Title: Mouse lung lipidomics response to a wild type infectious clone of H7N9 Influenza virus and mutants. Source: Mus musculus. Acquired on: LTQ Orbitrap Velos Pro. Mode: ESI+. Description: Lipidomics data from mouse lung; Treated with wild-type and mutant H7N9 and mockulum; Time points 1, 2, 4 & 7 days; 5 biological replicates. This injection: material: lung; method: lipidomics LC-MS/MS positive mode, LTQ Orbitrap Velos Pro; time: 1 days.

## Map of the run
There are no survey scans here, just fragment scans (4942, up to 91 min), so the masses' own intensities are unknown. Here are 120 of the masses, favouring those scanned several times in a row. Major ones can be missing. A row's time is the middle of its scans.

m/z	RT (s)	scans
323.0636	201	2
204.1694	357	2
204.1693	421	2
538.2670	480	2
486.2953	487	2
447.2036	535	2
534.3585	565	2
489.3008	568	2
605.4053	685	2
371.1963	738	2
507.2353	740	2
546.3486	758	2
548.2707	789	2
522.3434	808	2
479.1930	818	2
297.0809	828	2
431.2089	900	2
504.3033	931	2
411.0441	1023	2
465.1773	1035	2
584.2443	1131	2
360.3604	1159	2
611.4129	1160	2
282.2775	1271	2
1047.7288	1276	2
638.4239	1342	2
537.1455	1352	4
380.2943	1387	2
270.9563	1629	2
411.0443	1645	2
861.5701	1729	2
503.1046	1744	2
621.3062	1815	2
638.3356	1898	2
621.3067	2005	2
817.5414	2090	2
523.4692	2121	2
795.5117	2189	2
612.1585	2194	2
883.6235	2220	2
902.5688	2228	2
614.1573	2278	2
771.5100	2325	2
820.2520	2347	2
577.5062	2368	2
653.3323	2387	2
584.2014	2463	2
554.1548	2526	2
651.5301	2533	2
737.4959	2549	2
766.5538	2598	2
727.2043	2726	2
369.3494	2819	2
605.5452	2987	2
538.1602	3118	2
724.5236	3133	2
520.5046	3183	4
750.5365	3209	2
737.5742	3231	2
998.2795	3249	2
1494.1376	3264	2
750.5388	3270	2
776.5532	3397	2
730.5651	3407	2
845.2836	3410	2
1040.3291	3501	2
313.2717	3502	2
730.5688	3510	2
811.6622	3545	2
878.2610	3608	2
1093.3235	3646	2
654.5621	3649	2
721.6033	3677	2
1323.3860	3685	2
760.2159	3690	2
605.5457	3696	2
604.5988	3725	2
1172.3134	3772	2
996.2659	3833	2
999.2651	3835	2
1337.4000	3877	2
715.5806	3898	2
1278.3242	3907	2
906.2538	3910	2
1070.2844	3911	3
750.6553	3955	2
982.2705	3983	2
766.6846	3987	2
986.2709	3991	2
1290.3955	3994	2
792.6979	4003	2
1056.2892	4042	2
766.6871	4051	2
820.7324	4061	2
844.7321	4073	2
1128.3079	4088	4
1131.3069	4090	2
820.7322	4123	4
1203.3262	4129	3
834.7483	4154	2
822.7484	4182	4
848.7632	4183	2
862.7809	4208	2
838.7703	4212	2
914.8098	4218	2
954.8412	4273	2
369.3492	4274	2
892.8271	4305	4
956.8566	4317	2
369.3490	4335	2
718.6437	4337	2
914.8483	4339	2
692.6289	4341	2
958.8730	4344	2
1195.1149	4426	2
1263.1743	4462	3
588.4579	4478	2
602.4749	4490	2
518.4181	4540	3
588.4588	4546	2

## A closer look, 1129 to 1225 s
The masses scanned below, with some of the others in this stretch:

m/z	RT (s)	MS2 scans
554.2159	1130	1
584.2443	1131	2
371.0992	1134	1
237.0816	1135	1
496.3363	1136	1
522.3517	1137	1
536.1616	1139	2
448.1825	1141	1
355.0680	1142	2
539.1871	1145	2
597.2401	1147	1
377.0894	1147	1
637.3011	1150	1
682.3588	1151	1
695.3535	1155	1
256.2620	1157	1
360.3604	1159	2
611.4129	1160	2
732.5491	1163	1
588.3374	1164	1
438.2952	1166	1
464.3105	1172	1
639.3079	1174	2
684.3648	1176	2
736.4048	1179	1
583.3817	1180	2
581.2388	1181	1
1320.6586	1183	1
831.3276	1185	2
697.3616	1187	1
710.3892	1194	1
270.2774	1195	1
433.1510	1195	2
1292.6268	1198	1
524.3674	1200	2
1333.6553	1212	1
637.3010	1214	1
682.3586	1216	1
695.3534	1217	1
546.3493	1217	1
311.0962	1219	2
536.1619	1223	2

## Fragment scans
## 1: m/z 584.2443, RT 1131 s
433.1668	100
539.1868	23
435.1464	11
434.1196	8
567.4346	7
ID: Losses from the precursor: C2H7N to 539.1868. Tentative formulas, best first: C31H38NO10+ 0.40.

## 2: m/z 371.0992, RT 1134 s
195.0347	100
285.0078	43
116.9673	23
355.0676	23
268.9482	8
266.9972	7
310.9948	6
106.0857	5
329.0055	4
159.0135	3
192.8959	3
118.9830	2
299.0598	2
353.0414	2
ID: Likely siloxane background ion. Estimated probability 0.95.

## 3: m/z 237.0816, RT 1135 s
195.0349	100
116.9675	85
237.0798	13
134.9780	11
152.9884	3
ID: Likely inorganic or metal-containing ion. Estimated probability 0.93.

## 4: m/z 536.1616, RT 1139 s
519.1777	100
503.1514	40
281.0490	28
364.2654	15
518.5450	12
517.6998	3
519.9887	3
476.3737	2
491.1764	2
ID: Likely siloxane background ion. A better scan would help confirm this. Estimated probability 0.93.

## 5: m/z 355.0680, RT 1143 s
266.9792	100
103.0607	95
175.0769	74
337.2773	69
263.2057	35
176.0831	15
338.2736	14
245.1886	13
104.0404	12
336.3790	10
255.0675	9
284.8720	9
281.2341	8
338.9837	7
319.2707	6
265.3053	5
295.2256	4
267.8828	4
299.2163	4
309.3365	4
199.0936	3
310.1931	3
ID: Likely siloxane background ion. A better scan would help confirm this. Estimated probability 0.93.

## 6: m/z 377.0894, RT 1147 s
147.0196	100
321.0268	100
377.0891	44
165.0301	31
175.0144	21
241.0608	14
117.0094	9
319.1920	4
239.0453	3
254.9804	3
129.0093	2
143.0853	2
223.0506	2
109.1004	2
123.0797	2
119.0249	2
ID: Reads as calcium adduct ion (CaC17H21O7+). Estimated probability 0.78.

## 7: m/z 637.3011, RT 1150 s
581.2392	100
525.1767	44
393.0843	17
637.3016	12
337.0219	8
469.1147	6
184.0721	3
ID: Losses from the precursor: C4H8 to 581.2392. Tentative formulas, best first: C29H49O15+ 0.70. If right, neutral C29H48O15, [M+H]+. Under C29H49O15+: fragment formulas: 581.2392 C25H41O15+, 525.1767 C21H33O15+, 469.1147 C17H25O15+, 393.0843 C11H21O15+.

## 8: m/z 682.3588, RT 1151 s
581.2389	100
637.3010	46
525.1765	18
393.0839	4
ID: Losses from the precursor: C2H7N to 637.3010. Tentative formulas, best first: C31H56NO15+ 0.74. Under C31H56NO15+: fragment formulas: 637.3010 C29H49O15+, 581.2389 C25H41O15+, 525.1765 C21H33O15+, 393.0839 C11H21O15+.

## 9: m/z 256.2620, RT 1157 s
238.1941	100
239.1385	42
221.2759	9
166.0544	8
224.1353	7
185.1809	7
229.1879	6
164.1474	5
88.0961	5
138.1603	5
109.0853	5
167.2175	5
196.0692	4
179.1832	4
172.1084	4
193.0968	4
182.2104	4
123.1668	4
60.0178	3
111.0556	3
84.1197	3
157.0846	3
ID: Tentative composition C16H34NO+. Much of the strong signal is not assigned to this ion.

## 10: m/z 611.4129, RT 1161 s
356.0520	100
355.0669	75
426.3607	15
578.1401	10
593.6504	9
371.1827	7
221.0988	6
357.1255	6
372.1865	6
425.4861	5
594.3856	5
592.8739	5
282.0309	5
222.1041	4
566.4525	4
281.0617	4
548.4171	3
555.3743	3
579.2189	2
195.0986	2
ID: Likely siloxane background ion. A better scan would help confirm this. Estimated probability 0.93.

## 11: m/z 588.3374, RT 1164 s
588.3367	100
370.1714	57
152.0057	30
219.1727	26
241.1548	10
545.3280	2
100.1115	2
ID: Likely formula C33H47N3O5 ([M+Na]+, ion C33H47N3NaO5+). Estimated probability 0.89.
Candidates for C33H47N3O5 [M+Na]+, with the chance of each:
- 0.59 CC(C)(C)c1cc(Cn2c(=O)[nH]c(=O)n(Cc3cc(C(C)(C)C)c(O)c(C(C)(C)C)c3)c2=O)cc(C(C)(C)C)c1O
- 0.41 something else
Annotated peaks:
- 588.3367 C33H47N3NaO5+ precursor
- 370.1714 C18H25N3NaO4+
- 241.1548 C15H22NaO+
- 219.1727 C15H23O+
- 152.0057 C3H3N3NaO3+

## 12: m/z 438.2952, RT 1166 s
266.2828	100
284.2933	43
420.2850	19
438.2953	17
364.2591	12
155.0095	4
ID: [M+H]+ of LPE O-16:1, C21H44NO6P; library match, given at the level the spectrum supports.
Annotated peaks:
- 438.2953 C21H45NO6P+ precursor
- 420.2850 C21H43NO5P+ (H2O lost)
- 364.2591 C18H39NO4P+ (C3H6O2 lost)
- 284.2933 C18H38NO+
- 266.2828 C18H36N+
- 155.0095 C3H8O5P+

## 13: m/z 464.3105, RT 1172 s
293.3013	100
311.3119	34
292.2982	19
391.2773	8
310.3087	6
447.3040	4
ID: The ion is C23H47NO6P+. Much of the strong signal is not assigned to this ion.

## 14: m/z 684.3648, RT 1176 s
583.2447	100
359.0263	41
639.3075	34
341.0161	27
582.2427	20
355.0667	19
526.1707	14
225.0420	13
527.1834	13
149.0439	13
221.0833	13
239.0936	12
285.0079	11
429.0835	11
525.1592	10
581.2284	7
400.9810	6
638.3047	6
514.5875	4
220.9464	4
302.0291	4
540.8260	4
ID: Likely siloxane background ion. Estimated probability 0.95.

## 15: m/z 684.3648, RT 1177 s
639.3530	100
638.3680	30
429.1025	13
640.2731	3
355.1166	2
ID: Likely siloxane background ion. A better scan would help confirm this. Estimated probability 0.93.

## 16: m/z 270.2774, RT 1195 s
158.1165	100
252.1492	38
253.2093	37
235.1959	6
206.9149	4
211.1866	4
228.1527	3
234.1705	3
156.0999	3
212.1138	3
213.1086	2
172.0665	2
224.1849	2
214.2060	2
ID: Tentative composition C17H36NO+. Much of the strong signal is not assigned to this ion.

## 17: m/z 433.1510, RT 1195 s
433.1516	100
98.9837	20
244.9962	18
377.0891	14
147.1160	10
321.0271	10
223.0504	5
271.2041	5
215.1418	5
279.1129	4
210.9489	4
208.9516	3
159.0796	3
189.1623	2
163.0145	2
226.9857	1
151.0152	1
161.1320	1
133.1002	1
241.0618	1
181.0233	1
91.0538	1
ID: Losses from the precursor: C4H8 to 377.0891. By mass alone: 147.1160 C11H15+. Tentative formulas, best first: C24H27NaO4P+ 0.09.

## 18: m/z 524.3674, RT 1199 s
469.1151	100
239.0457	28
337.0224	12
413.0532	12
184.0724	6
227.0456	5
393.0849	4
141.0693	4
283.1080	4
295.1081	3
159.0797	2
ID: The ion is C26H55NO7P+. Much of the strong signal is not assigned to this ion.

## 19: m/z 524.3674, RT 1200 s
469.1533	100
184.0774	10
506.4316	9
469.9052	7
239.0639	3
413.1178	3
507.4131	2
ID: The ion is C26H55NO7P+. A better scan would help confirm this. Much of the strong signal is not assigned to this ion.

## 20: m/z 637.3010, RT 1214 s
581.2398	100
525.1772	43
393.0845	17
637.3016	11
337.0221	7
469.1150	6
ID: Losses from the precursor: C4H8 to 581.2398. Tentative formulas, best first: C27H50NaO15+ 0.44.

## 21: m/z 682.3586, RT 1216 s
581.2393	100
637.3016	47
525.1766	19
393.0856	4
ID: Losses from the precursor: C2H7N to 637.3016. Tentative formulas, best first: C31H56NO15+ 0.64. Under C31H56NO15+: peaks explained: 637.3016 C29H49O15+, 581.2393 C25H41O15+, 525.1766 C21H33O15+.

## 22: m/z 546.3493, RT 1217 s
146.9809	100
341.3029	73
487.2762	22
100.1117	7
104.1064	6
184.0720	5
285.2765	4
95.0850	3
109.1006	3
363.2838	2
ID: Level 3: C26H54NO7P | [M+Na]+ | LPC 18:0 or isomer.
Annotated peaks:
- 487.2762 C23H45NaO7P+ (C3H9N lost)
- 341.3029 C21H41O3+
- 146.9809 C2H5NaO4P+
- 109.1006 C8H13+
- 104.1064 C5H14NO+
- 100.1117 C6H14N+
- 95.0850 C7H11+

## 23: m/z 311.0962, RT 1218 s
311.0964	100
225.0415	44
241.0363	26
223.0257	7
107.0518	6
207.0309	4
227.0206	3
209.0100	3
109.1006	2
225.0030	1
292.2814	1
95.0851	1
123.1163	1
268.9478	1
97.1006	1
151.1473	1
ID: Likely siloxane background ion. Estimated probability 0.95.

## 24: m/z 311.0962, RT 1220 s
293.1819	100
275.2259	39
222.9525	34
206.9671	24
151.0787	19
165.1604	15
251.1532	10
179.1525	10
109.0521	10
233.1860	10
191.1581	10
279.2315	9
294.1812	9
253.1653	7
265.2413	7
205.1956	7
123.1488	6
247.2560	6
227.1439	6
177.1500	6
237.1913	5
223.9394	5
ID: Likely siloxane background ion. A better scan would help confirm this. Estimated probability 0.93.

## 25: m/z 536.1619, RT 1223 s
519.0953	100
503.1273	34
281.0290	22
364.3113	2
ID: Likely siloxane background ion. A better scan would help confirm this. Estimated probability 0.93.

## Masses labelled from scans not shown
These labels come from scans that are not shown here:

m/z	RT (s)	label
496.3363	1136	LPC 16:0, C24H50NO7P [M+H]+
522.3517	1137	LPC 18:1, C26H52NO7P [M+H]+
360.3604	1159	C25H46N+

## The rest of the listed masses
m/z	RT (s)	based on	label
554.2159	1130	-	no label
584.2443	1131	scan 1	no label
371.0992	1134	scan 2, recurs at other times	probably a siloxane background ion (perhaps background, or a peak's tail)
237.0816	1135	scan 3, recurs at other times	probably an inorganic or metal-containing ion (perhaps background, or a peak's tail)
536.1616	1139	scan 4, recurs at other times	probably a siloxane background ion (perhaps background, or a peak's tail)
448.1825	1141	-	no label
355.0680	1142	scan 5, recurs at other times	probably a siloxane background ion (perhaps background, or a peak's tail)
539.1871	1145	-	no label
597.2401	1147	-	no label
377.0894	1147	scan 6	probably a calcium adduct ion
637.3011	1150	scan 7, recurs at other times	no label (perhaps background, or a peak's tail)
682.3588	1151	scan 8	no label
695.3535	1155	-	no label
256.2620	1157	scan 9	tentatively C16H34NO+ (the spectrum may be mixed)
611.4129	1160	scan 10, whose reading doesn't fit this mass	no label
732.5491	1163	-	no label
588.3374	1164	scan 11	probably C33H47N3O5 [M+Na]+
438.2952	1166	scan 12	putatively LPE O-16:1, C21H44NO6P [M+H]+
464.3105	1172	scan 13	probably C23H47NO6P+ (the spectrum may be mixed)
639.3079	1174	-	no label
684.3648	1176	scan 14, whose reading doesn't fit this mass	no label
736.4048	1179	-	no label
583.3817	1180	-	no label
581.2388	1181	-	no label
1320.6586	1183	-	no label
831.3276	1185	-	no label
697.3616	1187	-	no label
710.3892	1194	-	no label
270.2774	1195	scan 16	tentatively C17H36NO+ (the spectrum may be mixed)
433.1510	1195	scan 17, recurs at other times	no label (perhaps background, or a peak's tail)
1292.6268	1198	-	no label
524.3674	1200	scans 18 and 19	probably C26H55NO7P+ (the spectrum may be mixed)
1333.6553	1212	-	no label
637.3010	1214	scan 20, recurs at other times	no label (perhaps background, or a peak's tail)
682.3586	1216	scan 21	no label
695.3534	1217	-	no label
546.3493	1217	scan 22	tentatively LPC 18:0 or an isomer, C26H54NO7P [M+Na]+
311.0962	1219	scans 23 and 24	probably a siloxane background ion
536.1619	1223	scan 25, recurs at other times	probably a siloxane background ion (perhaps background, or a peak's tail)